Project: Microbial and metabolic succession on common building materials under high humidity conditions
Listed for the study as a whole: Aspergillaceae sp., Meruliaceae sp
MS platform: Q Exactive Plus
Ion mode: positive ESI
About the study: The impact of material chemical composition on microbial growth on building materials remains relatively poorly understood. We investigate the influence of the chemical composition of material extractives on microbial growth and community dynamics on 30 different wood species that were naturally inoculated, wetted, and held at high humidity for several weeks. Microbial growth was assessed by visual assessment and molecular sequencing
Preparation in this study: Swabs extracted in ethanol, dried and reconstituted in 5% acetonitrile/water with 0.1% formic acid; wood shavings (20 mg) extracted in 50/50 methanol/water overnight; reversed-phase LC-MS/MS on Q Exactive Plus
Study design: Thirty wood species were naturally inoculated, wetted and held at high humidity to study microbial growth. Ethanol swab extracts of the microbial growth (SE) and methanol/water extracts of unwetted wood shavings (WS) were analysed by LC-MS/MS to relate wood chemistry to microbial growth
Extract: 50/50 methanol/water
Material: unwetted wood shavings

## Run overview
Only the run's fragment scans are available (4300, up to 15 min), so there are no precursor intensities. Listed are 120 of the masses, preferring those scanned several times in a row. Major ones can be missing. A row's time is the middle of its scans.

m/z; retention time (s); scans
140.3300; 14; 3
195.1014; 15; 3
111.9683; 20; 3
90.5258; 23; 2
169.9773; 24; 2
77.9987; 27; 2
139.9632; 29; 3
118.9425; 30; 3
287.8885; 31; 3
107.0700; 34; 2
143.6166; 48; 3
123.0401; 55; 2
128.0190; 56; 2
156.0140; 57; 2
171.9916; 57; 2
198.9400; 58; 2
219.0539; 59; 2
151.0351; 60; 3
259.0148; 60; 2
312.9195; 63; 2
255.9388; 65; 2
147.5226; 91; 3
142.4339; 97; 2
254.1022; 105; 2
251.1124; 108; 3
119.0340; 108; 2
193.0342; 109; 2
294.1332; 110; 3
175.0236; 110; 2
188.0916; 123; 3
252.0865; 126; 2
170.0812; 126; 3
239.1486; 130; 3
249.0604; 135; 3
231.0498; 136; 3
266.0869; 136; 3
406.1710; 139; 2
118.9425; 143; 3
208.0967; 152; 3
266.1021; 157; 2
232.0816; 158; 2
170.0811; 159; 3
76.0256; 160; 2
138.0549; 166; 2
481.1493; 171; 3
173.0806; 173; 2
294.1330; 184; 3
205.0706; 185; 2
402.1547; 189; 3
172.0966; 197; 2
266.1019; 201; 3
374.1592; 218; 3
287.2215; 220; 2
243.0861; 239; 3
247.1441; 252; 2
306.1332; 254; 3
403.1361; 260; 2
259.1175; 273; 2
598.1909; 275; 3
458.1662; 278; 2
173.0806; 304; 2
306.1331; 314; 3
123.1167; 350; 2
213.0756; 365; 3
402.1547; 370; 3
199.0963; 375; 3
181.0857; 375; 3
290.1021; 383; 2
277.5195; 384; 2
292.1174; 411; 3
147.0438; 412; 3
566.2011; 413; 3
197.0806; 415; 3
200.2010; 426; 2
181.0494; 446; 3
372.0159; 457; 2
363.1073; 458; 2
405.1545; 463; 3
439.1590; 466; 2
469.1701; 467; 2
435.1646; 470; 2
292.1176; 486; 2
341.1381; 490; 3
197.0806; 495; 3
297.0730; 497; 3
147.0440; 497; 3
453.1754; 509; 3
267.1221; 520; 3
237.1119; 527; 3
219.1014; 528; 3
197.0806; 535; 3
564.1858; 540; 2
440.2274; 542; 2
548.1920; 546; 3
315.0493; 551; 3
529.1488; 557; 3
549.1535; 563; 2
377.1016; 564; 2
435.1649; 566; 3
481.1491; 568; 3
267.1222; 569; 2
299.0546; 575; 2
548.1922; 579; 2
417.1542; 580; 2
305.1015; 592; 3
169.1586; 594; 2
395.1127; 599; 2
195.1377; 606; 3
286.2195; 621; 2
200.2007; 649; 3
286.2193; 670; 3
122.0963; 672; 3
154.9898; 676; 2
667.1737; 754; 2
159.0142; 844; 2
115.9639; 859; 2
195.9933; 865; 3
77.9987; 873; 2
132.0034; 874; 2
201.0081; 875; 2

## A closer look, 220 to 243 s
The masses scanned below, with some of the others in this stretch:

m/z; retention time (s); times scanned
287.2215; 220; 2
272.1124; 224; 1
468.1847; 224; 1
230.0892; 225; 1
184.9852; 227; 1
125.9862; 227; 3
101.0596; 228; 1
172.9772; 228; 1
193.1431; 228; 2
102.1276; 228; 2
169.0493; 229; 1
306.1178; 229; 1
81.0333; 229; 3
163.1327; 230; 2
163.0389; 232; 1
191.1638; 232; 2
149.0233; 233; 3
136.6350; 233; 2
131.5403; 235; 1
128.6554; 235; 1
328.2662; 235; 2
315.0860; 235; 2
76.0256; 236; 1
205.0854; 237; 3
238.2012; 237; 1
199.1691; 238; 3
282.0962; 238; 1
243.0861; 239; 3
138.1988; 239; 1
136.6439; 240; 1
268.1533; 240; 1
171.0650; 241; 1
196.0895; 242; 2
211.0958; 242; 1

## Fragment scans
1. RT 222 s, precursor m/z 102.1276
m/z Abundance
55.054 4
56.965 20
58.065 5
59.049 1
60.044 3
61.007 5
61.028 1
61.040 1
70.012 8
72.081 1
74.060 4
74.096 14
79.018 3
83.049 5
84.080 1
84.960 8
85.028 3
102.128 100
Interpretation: Composition C6H16N+; not identified further.

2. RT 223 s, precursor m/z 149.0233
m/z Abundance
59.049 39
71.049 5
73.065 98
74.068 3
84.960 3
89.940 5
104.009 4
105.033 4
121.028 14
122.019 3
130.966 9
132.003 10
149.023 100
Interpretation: Tentative composition C8H5O3+. Possibly formed in the source. Much of the strong signal is not assigned to this ion.

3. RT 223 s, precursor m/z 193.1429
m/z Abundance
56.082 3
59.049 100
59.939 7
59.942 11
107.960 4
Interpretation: Likely formula C9H20O4 ([M+H]+, ion C9H21O4+). Confidence 0.86. Class: Organooxygen compounds. This scan alone may not settle the call.
Assigned peaks: 59.049 C3H7O+
Candidates for C9H20O4 [M+H]+, with the chance of each: 2-[2-(2-hydroxypropoxy)propoxy]propan-1-ol, CC(O)COC(C)COC(C)CO 0.21; 3-[3-(3-hydroxypropoxy)propoxy]propan-1-ol, OCCCOCCCOCCCO 0.03; other 0.76

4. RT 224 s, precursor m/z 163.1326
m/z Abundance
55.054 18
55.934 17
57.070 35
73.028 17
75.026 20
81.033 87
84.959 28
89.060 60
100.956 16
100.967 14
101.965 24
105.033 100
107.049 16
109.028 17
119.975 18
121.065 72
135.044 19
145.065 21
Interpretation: Likely formula C8H18O3 ([M+H]+, ion C8H19O3+). Much of the strong signal is not assigned to this ion.

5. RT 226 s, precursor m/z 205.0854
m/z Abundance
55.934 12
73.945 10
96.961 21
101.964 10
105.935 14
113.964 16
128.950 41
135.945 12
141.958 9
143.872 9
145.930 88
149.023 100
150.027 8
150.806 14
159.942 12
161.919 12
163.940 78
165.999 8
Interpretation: Tentative composition C12H13O3+. Possibly formed in the source. Much of the strong signal is not assigned to this ion.

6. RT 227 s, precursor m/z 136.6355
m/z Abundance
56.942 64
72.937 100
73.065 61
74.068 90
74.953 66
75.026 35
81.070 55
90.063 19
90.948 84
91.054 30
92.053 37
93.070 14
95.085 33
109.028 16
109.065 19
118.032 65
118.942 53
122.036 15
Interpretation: No confident match or formula.

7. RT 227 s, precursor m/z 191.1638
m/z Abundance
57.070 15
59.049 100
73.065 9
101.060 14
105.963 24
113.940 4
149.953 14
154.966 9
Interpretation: Likely formula C10H22O3 ([M+H]+, ion C10H23O3+). Confidence 0.81. Class: Organooxygen compounds.
Assigned peaks: 57.070 C4H9+; 59.049 C3H7O+; 73.065 C4H9O+; 101.060 C5H9O2+
Candidates for C10H22O3 [M+H]+, with the chance of each: 1-(1-butoxypropan-2-yloxy)propan-2-ol, CCCCOCC(C)OCC(C)O 0.18; 2-(2-butoxypropoxy)propan-1-ol, CCCCOC(C)COC(C)CO 0.05; other 0.77

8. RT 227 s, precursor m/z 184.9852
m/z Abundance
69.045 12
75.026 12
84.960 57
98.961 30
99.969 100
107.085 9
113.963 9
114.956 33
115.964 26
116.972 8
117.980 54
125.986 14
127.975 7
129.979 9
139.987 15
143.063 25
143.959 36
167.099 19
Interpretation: Likely inorganic or metal-containing ion. Confidence 0.80.

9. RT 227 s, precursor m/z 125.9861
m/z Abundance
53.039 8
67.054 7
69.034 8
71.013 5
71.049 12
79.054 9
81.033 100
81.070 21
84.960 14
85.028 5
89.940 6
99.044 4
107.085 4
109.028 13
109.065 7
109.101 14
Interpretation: Unassigned.

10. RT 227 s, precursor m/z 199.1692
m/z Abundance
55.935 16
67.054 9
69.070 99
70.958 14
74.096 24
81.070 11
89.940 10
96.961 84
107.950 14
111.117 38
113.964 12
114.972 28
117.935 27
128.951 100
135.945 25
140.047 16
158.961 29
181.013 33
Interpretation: Likely formula C12H22O2 ([M+H]+, ion C12H23O2+). Much of the strong signal is not assigned to this ion.

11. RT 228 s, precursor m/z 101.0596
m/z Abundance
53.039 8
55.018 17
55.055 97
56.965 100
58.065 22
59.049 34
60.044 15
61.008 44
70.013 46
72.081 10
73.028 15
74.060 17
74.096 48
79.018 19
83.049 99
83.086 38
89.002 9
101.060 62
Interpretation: Composition C5H9O2+; not identified further. Possibly formed in the source.

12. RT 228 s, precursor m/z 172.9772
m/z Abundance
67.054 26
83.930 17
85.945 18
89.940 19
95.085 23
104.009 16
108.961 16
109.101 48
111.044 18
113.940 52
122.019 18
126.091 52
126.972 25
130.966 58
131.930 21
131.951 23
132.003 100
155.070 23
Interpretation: Reads as iron adduct ion (FeC4H7NO3+). Confidence 0.96.

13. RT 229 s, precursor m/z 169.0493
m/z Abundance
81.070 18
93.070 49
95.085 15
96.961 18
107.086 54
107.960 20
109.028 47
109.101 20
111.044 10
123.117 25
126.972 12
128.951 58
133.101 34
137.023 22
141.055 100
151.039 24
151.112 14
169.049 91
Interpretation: Likely formula C8H8O4 ([M+H]+, ion C8H9O4+).

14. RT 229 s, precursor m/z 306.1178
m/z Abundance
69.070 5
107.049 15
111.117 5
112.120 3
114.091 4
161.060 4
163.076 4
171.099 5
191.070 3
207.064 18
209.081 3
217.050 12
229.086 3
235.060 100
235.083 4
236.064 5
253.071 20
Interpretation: Tentative composition C12H20NO8+. Confidence 0.81.
Assigned peaks: 69.070 C5H9+; 107.049 C7H7O+; 111.117 C8H15+; 161.060 C10H9O2+; 207.064 C11H11O4+; 217.050 C12H9O4+; 235.060 C12H11O5+; 253.071 C12H13O6+ loss of 2 H2O + NH3

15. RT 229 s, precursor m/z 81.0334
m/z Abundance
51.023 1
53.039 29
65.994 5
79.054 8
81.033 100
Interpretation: Tentative composition C5H5O+. This scan alone may not settle the call. Confidence 0.81.
Assigned peaks: 51.023 C4H3+ loss of CH2O; 53.039 C4H5+ loss of CO; 81.033 C5H5O+ precursor
Candidates, with the chance of each: cyclopent-2-yn-1-one, O=C1C#CCC1 as [M+H]+ 0.10; Furfuryl alcohol, OCc1ccco1 as [M+H-H2O]+ 0.03; other 0.87

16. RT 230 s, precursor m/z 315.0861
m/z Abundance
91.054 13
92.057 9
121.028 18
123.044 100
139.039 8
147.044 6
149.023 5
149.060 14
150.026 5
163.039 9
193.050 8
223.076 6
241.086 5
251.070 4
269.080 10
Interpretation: Likely formula C17H14O6 ([M+H]+, ion C17H15O6+). Confidence 0.94.
Assigned peaks: 91.054 C7H7+; 121.028 C7H5O2+; 123.044 C7H7O2+; 139.039 C7H7O3+; 147.044 C9H7O2+; 149.023 C8H5O3+; 149.060 C9H9O2+; 163.039 C9H7O3+; 193.050 C10H9O4+; 241.086 C15H13O3+ loss of C2H2O3; 269.080 C16H13O4+ loss of CH2O2

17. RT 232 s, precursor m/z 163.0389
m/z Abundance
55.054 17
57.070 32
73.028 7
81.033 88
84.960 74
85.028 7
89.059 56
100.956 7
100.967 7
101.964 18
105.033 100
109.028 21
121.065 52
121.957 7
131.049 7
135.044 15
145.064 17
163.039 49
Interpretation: Composition C9H7O3+; not identified further. This scan alone may not settle the call.

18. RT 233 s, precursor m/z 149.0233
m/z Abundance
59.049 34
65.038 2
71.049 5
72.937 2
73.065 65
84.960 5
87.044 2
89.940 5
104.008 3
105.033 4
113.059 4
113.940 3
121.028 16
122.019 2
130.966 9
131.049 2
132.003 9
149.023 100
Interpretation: Tentative composition C8H5O3+. Possibly formed in the source.

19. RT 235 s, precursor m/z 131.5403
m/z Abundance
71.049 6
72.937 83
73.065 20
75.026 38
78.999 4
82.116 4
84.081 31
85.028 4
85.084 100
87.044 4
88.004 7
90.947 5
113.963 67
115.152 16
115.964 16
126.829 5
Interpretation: Unknown.

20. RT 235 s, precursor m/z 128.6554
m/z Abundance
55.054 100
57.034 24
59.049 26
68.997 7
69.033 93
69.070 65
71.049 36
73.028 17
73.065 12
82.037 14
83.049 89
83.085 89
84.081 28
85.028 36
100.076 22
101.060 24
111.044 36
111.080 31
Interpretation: Unknown.

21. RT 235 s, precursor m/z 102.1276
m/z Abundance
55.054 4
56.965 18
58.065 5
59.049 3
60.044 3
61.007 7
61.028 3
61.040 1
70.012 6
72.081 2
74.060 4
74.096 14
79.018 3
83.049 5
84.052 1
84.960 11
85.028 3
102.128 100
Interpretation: Composition C6H16N+; not identified further.

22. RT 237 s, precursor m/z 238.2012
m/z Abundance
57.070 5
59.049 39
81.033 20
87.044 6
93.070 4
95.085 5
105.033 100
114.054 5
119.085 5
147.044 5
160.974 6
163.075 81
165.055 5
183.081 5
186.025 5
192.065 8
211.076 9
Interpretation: Unknown.

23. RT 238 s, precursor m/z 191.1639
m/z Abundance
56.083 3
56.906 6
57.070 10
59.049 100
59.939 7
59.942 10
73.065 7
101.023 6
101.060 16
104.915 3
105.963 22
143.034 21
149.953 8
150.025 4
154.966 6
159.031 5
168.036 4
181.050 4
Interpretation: Likely formula C10H22O3 ([M+H]+, ion C10H23O3+). Confidence 0.87. Class: Organooxygen compounds.
Assigned peaks: 57.070 C4H9+; 59.049 C3H7O+; 73.065 C4H9O+; 101.060 C5H9O2+

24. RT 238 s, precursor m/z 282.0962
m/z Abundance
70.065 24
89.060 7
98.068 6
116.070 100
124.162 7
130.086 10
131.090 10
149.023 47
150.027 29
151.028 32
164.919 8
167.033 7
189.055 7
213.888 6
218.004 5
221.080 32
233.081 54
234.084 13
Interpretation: Small ions: 130.086 C6H12NO2+, 116.070 C5H10NO2+, 89.060 C4H9O2+, 70.065 C4H8N+. Commonly read as 70.065 (proline immonium), though other structures fit. Formula candidates: C13H16NO6+, score 0.27.

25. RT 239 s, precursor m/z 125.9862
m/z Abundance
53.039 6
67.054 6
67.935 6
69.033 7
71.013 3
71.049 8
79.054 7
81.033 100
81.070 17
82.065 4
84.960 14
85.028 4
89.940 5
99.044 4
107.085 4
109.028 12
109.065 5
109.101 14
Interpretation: Not annotated.

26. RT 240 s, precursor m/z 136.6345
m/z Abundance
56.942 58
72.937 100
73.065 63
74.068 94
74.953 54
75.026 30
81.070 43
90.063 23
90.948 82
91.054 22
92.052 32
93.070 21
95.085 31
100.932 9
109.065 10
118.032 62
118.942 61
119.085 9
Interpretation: Unknown.

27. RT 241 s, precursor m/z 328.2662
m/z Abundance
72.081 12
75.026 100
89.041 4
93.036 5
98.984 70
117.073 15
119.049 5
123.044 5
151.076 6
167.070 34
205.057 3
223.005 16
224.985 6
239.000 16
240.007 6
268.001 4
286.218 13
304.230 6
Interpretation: Precursor loses C3H6 to 286.218. Small ions: 72.081 C4H10N+.

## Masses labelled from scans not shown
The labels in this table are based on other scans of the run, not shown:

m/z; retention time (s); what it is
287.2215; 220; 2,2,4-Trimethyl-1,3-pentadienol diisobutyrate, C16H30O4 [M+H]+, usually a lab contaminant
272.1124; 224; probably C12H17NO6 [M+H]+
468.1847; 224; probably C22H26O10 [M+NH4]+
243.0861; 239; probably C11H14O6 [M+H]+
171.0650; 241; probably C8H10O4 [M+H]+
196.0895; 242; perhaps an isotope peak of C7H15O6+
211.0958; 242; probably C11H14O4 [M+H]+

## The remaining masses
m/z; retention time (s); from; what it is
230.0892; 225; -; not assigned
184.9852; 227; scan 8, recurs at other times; probably an inorganic or metal-containing ion (perhaps background, or a peak's tail)
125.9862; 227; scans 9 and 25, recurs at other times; not assigned (perhaps background, or a peak's tail)
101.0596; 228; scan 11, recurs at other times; probably C5H9O2+ (perhaps background, or a peak's tail)
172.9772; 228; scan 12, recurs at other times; probably an iron adduct ion (perhaps background, or a peak's tail)
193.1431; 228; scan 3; probably C9H20O4 [M+H]+
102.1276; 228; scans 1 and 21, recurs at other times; probably C6H16N+ (perhaps background, or a peak's tail)
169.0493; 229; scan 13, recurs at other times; probably C8H8O4 [M+H]+ (perhaps background, or a peak's tail)
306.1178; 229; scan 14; tentatively C12H20NO8+
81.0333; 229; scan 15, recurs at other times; tentatively C5H5O+ (perhaps background, or a peak's tail)
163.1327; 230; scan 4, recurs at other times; probably C8H18O3 [M+H]+ (the spectrum may be mixed) (perhaps background, or a peak's tail)
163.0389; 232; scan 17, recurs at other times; probably C9H7O3+ (perhaps background, or a peak's tail)
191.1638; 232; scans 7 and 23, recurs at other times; probably C10H22O3 [M+H]+ (perhaps background, or a peak's tail)
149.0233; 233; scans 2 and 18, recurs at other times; tentatively C8H5O3+ (the spectrum may be mixed) (perhaps background, or a peak's tail)
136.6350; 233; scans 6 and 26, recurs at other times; not assigned (perhaps background, or a peak's tail)
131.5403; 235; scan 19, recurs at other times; not assigned (perhaps background, or a peak's tail)
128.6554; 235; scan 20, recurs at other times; not assigned (perhaps background, or a peak's tail)
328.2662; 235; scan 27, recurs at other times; not assigned (perhaps background, or a peak's tail)
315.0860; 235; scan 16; probably C17H14O6 [M+H]+
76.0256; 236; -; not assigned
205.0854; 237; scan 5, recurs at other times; tentatively C12H13O3+ (the spectrum may be mixed) (perhaps background, or a peak's tail)
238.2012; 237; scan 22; not assigned
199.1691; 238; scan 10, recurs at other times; probably C12H22O2 [M+H]+ (the spectrum may be mixed) (perhaps background, or a peak's tail)
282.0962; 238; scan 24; not assigned
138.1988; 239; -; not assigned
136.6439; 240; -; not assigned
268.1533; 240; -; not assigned